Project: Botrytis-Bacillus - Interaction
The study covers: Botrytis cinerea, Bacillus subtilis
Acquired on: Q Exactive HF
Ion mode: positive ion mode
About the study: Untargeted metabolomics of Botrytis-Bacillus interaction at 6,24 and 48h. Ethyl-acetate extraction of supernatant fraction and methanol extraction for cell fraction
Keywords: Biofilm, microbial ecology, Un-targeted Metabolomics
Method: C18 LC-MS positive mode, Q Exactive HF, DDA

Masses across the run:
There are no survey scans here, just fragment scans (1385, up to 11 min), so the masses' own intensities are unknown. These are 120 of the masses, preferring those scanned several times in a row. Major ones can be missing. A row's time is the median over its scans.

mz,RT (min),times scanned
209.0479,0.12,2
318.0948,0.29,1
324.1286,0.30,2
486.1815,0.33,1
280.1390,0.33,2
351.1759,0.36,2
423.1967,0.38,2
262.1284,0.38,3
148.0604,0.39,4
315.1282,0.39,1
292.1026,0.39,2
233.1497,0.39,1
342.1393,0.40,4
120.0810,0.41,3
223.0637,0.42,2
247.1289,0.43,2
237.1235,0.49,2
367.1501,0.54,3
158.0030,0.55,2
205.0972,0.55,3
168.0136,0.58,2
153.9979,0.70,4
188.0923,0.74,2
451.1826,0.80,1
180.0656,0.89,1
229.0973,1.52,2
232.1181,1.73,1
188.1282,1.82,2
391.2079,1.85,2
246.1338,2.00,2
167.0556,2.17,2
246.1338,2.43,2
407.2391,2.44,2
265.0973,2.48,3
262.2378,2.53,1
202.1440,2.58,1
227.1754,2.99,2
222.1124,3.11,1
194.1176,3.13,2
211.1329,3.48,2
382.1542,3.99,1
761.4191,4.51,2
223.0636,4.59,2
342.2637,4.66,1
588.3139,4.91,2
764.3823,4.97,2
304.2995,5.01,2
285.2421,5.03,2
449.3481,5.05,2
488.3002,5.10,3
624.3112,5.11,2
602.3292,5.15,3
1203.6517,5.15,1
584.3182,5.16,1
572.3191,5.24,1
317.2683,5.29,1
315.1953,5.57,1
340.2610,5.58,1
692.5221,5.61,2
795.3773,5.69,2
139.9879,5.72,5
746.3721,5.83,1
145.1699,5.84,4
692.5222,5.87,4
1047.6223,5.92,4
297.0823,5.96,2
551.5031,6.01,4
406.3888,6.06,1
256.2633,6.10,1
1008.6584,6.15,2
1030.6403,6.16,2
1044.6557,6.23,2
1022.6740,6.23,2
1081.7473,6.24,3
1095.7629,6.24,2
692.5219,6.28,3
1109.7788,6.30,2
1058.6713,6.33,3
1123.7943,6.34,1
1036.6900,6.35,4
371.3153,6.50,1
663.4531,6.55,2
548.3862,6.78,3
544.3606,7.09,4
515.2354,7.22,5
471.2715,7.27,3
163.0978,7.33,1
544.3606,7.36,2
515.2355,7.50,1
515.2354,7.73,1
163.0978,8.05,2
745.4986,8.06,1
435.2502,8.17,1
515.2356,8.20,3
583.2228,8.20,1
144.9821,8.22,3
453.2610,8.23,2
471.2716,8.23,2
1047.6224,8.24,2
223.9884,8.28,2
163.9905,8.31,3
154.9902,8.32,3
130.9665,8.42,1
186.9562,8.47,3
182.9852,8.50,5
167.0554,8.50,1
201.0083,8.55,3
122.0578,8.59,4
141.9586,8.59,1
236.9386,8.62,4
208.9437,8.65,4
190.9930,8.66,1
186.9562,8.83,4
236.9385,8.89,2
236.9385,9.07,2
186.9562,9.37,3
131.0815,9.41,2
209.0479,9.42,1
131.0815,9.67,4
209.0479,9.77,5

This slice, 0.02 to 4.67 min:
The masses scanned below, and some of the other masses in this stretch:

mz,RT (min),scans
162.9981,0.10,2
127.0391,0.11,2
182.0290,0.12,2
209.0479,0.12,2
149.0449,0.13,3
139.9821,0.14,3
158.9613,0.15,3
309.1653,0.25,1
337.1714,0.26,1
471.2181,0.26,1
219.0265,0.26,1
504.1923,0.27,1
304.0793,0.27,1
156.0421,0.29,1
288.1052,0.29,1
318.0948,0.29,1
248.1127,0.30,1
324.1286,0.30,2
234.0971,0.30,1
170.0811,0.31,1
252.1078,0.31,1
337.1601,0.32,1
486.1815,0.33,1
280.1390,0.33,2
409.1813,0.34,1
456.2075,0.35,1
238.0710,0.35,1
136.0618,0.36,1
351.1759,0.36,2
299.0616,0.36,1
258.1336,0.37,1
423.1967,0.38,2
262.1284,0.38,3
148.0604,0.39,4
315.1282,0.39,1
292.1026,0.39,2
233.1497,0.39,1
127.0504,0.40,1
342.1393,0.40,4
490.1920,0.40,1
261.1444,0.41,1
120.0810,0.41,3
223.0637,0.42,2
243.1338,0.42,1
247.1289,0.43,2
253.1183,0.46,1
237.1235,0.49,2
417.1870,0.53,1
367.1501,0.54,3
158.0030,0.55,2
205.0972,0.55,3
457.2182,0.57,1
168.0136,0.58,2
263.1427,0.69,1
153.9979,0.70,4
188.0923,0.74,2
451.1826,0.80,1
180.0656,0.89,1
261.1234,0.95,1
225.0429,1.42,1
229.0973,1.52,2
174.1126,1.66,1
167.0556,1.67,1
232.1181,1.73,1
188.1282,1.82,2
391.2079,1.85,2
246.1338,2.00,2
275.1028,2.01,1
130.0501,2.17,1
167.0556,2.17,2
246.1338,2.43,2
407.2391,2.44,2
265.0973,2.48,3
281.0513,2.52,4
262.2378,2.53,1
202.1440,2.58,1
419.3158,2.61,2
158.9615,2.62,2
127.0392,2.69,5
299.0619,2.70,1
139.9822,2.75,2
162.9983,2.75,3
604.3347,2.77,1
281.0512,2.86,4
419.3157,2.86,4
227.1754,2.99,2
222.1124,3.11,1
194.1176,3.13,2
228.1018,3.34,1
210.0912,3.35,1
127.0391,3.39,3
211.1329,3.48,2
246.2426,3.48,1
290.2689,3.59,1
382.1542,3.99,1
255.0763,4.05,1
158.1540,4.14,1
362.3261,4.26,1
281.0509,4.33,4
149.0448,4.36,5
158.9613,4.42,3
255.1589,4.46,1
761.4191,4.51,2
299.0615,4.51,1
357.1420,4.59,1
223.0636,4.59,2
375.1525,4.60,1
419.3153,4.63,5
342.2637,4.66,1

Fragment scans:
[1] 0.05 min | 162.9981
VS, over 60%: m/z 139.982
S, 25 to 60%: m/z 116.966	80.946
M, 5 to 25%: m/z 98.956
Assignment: Likely inorganic or metal-containing ion.

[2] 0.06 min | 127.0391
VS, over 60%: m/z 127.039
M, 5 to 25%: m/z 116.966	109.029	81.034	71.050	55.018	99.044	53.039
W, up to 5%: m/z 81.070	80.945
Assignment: Ion formula C6H7O3+; adduct and structure open.
Fragment ions: m/z 53.039 C4H5+ (loss of C2H2O3); m/z 55.018 C3H3O+ (loss of C3H4O2); m/z 71.050 C4H7O+ (loss of C2O2); m/z 81.034 C5H5O+ (loss of CH2O2); m/z 99.044 C5H7O2+ (loss of CO); m/z 109.029 C6H5O2+ (loss of H2O); m/z 127.039 precursor

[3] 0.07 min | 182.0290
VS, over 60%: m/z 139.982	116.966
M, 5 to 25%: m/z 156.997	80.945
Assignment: Likely inorganic or metal-containing ion.

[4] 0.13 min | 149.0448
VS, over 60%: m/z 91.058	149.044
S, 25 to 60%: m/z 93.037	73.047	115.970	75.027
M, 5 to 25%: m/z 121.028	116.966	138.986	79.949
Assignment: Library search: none. No confident formula.

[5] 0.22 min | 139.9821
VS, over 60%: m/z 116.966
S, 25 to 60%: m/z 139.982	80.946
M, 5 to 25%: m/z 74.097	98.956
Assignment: Likely inorganic or metal-containing ion.

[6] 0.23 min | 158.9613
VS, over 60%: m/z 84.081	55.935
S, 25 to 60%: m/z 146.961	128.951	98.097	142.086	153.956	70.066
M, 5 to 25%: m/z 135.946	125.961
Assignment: Likely salt cluster ion.

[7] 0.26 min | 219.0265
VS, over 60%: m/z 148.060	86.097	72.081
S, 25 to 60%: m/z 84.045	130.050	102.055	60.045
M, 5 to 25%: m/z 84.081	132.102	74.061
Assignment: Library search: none. No confident formula. Fragments with one fitting formula: 130.050 C5H8NO3+, 102.055 C4H8NO2+, 84.045 C4H6NO+, 74.061 C3H8NO+, 60.045 C2H6NO+.

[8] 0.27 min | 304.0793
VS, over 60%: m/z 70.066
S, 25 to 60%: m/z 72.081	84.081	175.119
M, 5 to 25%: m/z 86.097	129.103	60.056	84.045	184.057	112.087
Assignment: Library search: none. No confident formula. Fragments with one fitting formula: 129.103 C6H13N2O+, 112.087 C5H10N3+, 86.097 C5H12N+, 84.081 C5H10N+, 84.045 C4H6NO+, 72.081 C4H10N+, 70.066 C4H8N+.

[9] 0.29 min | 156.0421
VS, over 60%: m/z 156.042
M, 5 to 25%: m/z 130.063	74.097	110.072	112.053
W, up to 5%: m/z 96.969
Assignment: Tentative composition C8H7NNaO+. This ion alone may not settle the call.

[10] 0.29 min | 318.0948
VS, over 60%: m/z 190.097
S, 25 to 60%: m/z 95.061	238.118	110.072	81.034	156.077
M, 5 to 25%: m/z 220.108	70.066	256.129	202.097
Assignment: Tentative composition C11H21KNO7+. This ion alone may not settle the call.

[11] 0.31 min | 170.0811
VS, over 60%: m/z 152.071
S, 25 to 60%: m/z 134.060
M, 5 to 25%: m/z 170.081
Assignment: [M+H]+ of C8H11NO3; probably pyridoxine, Cc1ncc(CO)c(CO)c1O or a near isomer. Class: Pyridines and derivatives.
Fragment ions: m/z 134.060 C8H8NO+ (loss of 2 H2O); m/z 152.071 C8H10NO2+ (loss of H2O); m/z 170.081 precursor
Chance of each structure for C8H11NO3 [M+H]+: 0.46 pyridoxine, Cc1ncc(CO)c(CO)c1O; 0.54 something else

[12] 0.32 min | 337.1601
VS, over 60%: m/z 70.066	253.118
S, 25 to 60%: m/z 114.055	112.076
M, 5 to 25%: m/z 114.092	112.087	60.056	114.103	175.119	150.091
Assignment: Likely formula C13H24N2O8 ([M+H]+, ion C13H25N2O8+).
Fragment ions: m/z 70.066 C4H8N+; m/z 112.076 C6H10NO+; m/z 114.055 C5H8NO2+; m/z 114.092 C6H12NO+; m/z 150.091 C9H12NO+; m/z 253.118 C12H17N2O4+
Chance of each structure for C13H24N2O8 [M+H]+: 0.17 CC(=O)NC(CCCNCC(=O)C(O)C(O)C(O)CO)C(=O)O (in silico); 0.83 something else

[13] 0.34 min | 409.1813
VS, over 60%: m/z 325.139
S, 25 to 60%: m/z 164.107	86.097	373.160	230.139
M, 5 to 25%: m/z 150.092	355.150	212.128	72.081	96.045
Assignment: Likely formula C16H28N2O10 ([M+H]+, ion C16H29N2O10+). Class: Carboxylic acids and derivatives.
Fragment ions: m/z 72.081 C4H10N+; m/z 86.097 C5H12N+; m/z 96.045 C5H6NO+; m/z 150.092 C9H12NO+; m/z 164.107 C10H14NO+; m/z 212.128 C11H18NO3+; m/z 230.139 C11H20NO4+; m/z 325.139 C15H21N2O6+; m/z 355.150 C16H23N2O7+ (loss of 3 H2O)
Chance of each structure for C16H28N2O10 [M+H]+: 0.35 N-(1-deoxyfructos-1-yl)-isoleucyl-aspartate, CCC(C)C(NCC1(O)OCC(O)C(O)C1O)C(=O)NC(CC(=O)O)C(=O)O; 0.05 N-(1-deoxyfructos-1-yl)-valyl-glutamate, CC(C)C(NCC1(O)OCC(O)C(O)C1O)C(=O)NC(CCC(=O)O)C(=O)O; 0.04 CC(C)CC(NCC(=O)C(O)C(O)C(O)CO)C(=O)NC(CC(=O)O)C(=O)O (in silico); 0.56 something else

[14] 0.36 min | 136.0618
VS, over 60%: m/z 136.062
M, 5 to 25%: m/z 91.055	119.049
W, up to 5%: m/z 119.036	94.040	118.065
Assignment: Ion formula C5H6N5+; adduct and structure open. Possibly formed in the source.

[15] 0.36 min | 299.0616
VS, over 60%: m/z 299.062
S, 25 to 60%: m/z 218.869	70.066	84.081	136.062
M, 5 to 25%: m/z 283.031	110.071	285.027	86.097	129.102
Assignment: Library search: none. No confident formula. Fragments with one fitting formula: 136.062 C5H6N5+, 110.071 C5H8N3+, 86.097 C5H12N+, 84.081 C5H10N+, 70.066 C4H8N+.

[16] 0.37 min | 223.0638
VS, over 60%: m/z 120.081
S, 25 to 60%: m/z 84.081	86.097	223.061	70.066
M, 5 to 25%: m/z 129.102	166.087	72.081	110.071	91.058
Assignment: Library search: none. No confident formula. Fragments with one fitting formula: 120.081 C8H10N+, 110.071 C5H8N3+, 84.081 C5H10N+.

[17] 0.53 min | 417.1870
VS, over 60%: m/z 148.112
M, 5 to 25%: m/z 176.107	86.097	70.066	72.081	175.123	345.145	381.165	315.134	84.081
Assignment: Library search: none. Candidate ion formulas, none certain: C18H29N2O9+, score 0.38. Fragments with one fitting formula: 148.112 C10H14N+, 86.097 C5H12N+, 84.081 C5H10N+, 72.081 C4H10N+, 70.066 C4H8N+.

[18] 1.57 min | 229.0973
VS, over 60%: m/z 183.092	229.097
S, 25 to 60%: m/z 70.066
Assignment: Tentative composition C13H13N2O2+.
Fragment ions: m/z 70.066 C4H8N+; m/z 183.092 C12H11N2+ (loss of CH2O2); m/z 229.097 precursor
Chance of each structure for C13H12N2O2 [M+H]+: 0.32 CC1=NC(C(=O)O)Cc2c1[nH]c1ccccc21; 0.68 something else

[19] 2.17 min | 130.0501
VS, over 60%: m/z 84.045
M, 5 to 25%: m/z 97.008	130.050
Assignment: Likely formula C5H7NO3 ([M+H]+, ion C5H8NO3+).
Fragment ions: m/z 84.045 C4H6NO+ (loss of CH2O2); m/z 130.050 precursor
Chance of each structure for C5H7NO3 [M+H]+: 0.27 Pyroglutamic acid, O=C1CCC(C(=O)O)N1; 0.03 5-hydroxy-2,3-dihydro-1H-pyrrole-2-carboxylic acid, O=C(O)C1CC=C(O)N1; 0.03 4-Oxoproline, O=C1CNC(C(=O)O)C1; 0.67 something else

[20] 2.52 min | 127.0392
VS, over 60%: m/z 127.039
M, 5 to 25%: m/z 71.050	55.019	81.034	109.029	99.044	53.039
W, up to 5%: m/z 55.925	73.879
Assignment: Ion formula C6H7O3+; adduct and structure open.
Fragment ions: m/z 53.039 C4H5+ (loss of C2H2O3); m/z 55.019 C3H3O+ (loss of C3H4O2); m/z 71.050 C4H7O+ (loss of C2O2); m/z 81.034 C5H5O+ (loss of CH2O2); m/z 99.044 C5H7O2+ (loss of CO); m/z 109.029 C6H5O2+ (loss of H2O); m/z 127.039 precursor

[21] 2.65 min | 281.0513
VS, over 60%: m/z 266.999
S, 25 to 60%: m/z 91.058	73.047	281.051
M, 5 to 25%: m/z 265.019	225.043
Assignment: Likely siloxane background ion.

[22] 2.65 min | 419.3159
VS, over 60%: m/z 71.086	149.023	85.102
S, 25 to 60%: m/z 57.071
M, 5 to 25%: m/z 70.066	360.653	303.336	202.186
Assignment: Likely formula C26H42O4 ([M+H]+, ion C26H43O4+).
Fragment ions: m/z 57.071 C4H9+; m/z 71.086 C5H11+; m/z 85.102 C6H13+; m/z 149.023 C8H5O3+

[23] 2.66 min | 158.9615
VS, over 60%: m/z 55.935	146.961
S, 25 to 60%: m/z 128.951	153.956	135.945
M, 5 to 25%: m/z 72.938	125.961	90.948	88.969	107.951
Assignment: Likely salt cluster ion.

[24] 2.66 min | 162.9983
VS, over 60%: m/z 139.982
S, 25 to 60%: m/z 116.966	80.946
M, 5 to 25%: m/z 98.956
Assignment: Likely inorganic or metal-containing ion.

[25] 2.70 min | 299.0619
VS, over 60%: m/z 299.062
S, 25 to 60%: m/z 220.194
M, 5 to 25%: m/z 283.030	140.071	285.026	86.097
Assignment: Tentative composition C12H16N2O3PS+. This scan alone may not settle the call.

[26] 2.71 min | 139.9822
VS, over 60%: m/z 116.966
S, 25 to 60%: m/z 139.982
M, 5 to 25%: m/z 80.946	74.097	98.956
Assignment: Likely inorganic or metal-containing ion.

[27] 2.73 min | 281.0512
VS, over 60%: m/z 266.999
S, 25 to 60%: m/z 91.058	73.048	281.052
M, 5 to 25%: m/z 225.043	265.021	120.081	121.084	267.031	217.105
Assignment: Likely siloxane background ion.

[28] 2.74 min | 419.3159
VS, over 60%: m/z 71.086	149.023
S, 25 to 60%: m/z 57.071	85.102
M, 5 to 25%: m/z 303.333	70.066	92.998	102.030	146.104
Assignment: Likely formula C26H42O4 ([M+H]+, ion C26H43O4+).
Fragment ions: m/z 57.071 C4H9+; m/z 71.086 C5H11+; m/z 85.102 C6H13+; m/z 149.023 C8H5O3+

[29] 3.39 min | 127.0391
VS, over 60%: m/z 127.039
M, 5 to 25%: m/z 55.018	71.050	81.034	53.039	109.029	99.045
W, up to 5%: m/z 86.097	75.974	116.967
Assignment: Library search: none. No confident formula. Losses from the precursor: H2O to 109.029, CO to 99.045, CH2O2 to 81.034, C2H2O3 to 53.039. Fragments with one fitting formula: 109.029 C6H5O2+, 99.045 C5H7O2+, 81.034 C5H5O+, 71.050 C4H7O+, 55.018 C3H3O+.

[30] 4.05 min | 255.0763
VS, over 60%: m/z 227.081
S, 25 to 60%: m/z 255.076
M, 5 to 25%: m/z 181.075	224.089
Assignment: Likely formula C14H10N2O3 ([M+H]+, ion C14H11N2O3+).
Fragment ions: m/z 227.081 C13H11N2O2+ (loss of CO); m/z 255.076 precursor
Chance of each structure for C14H10N2O3 [M+H]+: 0.22 6-methyl-5-oxobenzo[c][2,7]naphthyridine-8-carboxylic acid, Cn1c(=O)c2cnccc2c2ccc(C(=O)O)cc21; 0.78 something else

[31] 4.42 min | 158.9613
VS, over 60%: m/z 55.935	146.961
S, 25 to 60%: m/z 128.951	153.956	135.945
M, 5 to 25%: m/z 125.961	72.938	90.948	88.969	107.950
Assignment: Likely salt cluster ion.

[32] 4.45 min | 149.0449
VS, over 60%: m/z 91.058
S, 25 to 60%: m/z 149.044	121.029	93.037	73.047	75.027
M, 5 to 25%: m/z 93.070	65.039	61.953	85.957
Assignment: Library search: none. No confident formula.

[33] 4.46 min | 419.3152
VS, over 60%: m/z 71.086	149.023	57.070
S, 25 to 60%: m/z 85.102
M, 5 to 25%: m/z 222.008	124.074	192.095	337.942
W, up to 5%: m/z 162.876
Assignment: Likely formula C26H42O4 ([M+H]+, ion C26H43O4+).
Fragment ions: m/z 57.070 C4H9+; m/z 71.086 C5H11+; m/z 85.102 C6H13+; m/z 149.023 C8H5O3+

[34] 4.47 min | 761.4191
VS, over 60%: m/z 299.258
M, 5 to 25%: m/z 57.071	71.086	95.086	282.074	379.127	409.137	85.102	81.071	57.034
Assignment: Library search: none. No confident formula. Fragments with one fitting formula: 95.086 C7H11+, 85.102 C6H13+, 81.071 C6H9+, 71.086 C5H11+, 57.071 C4H9+, 57.034 C3H5O+.

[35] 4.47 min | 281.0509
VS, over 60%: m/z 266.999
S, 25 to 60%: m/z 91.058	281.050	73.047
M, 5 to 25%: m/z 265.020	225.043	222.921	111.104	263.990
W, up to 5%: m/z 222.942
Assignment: Likely siloxane background ion.

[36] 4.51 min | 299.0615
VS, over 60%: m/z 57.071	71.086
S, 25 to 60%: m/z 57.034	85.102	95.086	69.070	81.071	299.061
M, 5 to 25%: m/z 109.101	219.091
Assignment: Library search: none. No confident formula. Fragments with one fitting formula: 95.086 C7H11+, 85.102 C6H13+, 81.071 C6H9+, 71.086 C5H11+, 69.070 C5H9+, 57.071 C4H9+.

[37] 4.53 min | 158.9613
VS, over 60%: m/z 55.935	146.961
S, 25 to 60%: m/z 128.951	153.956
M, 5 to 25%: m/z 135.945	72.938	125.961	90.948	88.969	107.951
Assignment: Likely salt cluster ion.

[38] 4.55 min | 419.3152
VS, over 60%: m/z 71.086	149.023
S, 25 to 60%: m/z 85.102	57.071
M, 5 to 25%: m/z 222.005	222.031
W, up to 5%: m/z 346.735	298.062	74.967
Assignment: Likely formula C26H42O4 ([M+H]+, ion C26H43O4+).
Fragment ions: m/z 57.071 C4H9+; m/z 71.086 C5H11+; m/z 85.102 C6H13+; m/z 149.023 C8H5O3+

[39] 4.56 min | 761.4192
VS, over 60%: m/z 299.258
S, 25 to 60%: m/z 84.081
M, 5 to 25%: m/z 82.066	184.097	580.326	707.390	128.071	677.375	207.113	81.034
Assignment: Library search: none. No confident formula. Losses from the precursor: 3 H2O to 707.390. Fragments with one fitting formula: 128.071 C6H10NO2+, 84.081 C5H10N+, 82.066 C5H8N+, 81.034 C5H5O+.

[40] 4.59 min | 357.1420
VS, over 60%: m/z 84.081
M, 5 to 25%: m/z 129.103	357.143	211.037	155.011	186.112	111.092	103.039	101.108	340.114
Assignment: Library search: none. Candidate ion formulas, none certain: C17H22N2NaO5+, score 0.56. If right, neutral C17H22N2O5, [M+Na]+. If C17H22N2NaO5+: assigned product ions: 211.037 C11H8NaO3+, 186.112 C9H16NO3+, 129.103 C6H13N2O+, 111.092 C6H11N2+, 103.039 C4H7O3+, 101.108 C5H13N2+, 84.081 C5H10N+.

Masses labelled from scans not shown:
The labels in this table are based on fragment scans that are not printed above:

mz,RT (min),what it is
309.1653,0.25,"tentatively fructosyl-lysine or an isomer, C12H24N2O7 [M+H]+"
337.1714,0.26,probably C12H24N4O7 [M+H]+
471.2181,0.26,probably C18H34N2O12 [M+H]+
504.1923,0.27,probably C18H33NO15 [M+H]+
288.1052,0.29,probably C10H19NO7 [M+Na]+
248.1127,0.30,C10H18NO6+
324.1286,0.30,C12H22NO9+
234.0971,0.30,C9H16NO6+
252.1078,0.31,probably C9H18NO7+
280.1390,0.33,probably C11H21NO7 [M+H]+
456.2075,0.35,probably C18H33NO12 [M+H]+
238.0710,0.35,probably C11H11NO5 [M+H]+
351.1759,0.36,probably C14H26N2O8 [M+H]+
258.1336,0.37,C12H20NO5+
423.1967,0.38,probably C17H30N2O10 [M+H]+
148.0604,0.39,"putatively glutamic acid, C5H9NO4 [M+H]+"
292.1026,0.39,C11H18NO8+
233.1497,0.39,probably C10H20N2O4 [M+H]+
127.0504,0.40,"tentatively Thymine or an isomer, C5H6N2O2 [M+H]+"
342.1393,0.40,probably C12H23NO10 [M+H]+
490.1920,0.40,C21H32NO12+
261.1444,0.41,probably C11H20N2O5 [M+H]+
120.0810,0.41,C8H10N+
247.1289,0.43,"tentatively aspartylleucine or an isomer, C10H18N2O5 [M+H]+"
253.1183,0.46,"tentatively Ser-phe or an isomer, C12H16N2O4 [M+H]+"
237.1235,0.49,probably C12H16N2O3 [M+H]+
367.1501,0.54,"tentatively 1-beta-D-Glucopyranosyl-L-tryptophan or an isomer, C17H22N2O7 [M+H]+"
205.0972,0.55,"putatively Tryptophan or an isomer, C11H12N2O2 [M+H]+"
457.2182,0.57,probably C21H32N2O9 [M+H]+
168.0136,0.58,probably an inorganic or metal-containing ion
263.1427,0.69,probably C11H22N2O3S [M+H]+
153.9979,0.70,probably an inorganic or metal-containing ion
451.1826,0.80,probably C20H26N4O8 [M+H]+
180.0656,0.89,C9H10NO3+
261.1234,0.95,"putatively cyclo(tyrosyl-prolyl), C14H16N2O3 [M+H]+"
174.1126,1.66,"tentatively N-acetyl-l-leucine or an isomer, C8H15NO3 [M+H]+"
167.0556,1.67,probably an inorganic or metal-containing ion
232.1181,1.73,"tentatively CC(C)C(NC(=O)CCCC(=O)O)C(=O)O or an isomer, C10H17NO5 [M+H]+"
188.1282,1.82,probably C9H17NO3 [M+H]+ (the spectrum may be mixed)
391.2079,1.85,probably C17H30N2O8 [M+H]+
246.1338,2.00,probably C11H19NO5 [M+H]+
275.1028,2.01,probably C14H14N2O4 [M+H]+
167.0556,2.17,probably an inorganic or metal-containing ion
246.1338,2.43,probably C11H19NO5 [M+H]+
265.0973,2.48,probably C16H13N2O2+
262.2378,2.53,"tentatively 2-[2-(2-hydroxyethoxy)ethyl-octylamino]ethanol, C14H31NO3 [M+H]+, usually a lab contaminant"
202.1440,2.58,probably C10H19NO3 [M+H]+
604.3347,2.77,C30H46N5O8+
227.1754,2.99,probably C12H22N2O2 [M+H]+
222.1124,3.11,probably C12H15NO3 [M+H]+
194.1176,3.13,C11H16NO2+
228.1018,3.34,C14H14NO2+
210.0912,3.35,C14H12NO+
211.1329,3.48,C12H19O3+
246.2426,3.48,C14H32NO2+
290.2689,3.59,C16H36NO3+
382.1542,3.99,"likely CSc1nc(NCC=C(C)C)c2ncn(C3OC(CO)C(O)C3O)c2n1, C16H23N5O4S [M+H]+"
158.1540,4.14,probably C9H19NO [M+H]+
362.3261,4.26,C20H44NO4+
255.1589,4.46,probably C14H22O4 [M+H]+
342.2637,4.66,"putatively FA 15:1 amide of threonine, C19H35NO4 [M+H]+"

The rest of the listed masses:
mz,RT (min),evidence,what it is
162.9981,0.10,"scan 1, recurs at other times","probably an inorganic or metal-containing ion (perhaps background, or a peak's tail)"
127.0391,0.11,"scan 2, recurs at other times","C6H7O3+ (perhaps background, or a peak's tail)"
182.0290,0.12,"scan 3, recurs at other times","probably an inorganic or metal-containing ion (perhaps background, or a peak's tail)"
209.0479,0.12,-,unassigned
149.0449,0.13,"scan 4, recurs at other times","unassigned (perhaps background, or a peak's tail)"
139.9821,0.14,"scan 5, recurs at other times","probably an inorganic or metal-containing ion (perhaps background, or a peak's tail)"
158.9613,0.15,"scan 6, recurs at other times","probably a salt cluster ion (perhaps background, or a peak's tail)"
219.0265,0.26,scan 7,unassigned
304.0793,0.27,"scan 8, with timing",probably [M+K]+ of the molecule that gives 288.1052 (C10H19NO7)
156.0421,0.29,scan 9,tentatively C8H7NNaO+
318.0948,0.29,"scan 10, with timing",probably [M+K]+ of the molecule that gives 280.1390 (C11H21NO7)
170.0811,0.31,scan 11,"likely pyridoxine or an isomer, C8H11NO3 [M+H]+"
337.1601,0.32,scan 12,probably C13H24N2O8 [M+H]+
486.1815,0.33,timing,probably [M+H-H2O]+ of the molecule that gives 504.1923 (C18H33NO15)
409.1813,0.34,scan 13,probably C16H28N2O10 [M+H]+
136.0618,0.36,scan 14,probably C5H6N5+
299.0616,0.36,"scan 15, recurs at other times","unassigned (perhaps background, or a peak's tail)"
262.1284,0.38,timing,probably [M+H-H2O]+ of the molecule that gives 280.1390 (C11H21NO7)
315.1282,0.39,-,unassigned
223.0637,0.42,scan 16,unassigned
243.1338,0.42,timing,probably [M+H-H2O]+ of the molecule that gives 261.1444 (C11H20N2O5)
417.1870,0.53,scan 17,unassigned
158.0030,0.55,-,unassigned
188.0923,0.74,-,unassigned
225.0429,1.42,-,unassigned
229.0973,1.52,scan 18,tentatively C13H13N2O2+
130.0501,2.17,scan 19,probably C5H7NO3 [M+H]+
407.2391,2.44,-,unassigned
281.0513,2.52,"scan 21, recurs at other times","probably a siloxane background ion (perhaps background, or a peak's tail)"
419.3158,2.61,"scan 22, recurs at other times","probably C26H42O4 [M+H]+ (perhaps background, or a peak's tail)"
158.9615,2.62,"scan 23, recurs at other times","probably a salt cluster ion (perhaps background, or a peak's tail)"
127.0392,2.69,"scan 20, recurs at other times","C6H7O3+ (perhaps background, or a peak's tail)"
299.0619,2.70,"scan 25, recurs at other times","tentatively C12H16N2O3PS+ (perhaps background, or a peak's tail)"
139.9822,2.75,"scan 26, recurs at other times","probably an inorganic or metal-containing ion (perhaps background, or a peak's tail)"
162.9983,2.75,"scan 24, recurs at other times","probably an inorganic or metal-containing ion (perhaps background, or a peak's tail)"
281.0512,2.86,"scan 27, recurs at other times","probably a siloxane background ion (perhaps background, or a peak's tail)"
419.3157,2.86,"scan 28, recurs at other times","probably C26H42O4 [M+H]+ (perhaps background, or a peak's tail)"
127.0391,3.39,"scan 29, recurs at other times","unassigned (perhaps background, or a peak's tail)"
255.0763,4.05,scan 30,probably C14H10N2O3 [M+H]+
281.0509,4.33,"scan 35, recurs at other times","probably a siloxane background ion (perhaps background, or a peak's tail)"
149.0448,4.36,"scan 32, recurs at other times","unassigned (perhaps background, or a peak's tail)"
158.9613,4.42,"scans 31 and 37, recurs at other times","probably a salt cluster ion (perhaps background, or a peak's tail)"
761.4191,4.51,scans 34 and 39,unassigned
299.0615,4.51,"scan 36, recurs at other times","unassigned (perhaps background, or a peak's tail)"
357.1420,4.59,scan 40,unassigned
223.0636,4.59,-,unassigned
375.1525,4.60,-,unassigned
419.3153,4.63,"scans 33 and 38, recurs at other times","probably C26H42O4 [M+H]+ (perhaps background, or a peak's tail)"

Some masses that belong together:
- At 0.27 min, 2 masses probably come from one molecule, C18H33NO15: 504.1923 [M+H]+ and 486.1815 [M+H-H2O]+.
- At 0.29 min, 2 masses probably come from one molecule, C10H19NO7: 288.1052 [M+Na]+ and 304.0793 [M+K]+.
- At 0.33 min, 3 masses probably come from one molecule, C11H21NO7: 280.1390 [M+H]+, 318.0948 [M+K]+ and 262.1284 [M+H-H2O]+.
- At 0.41 min, 2 masses probably come from one molecule, C11H20N2O5: 261.1444 [M+H]+ and 243.1338 [M+H-H2O]+.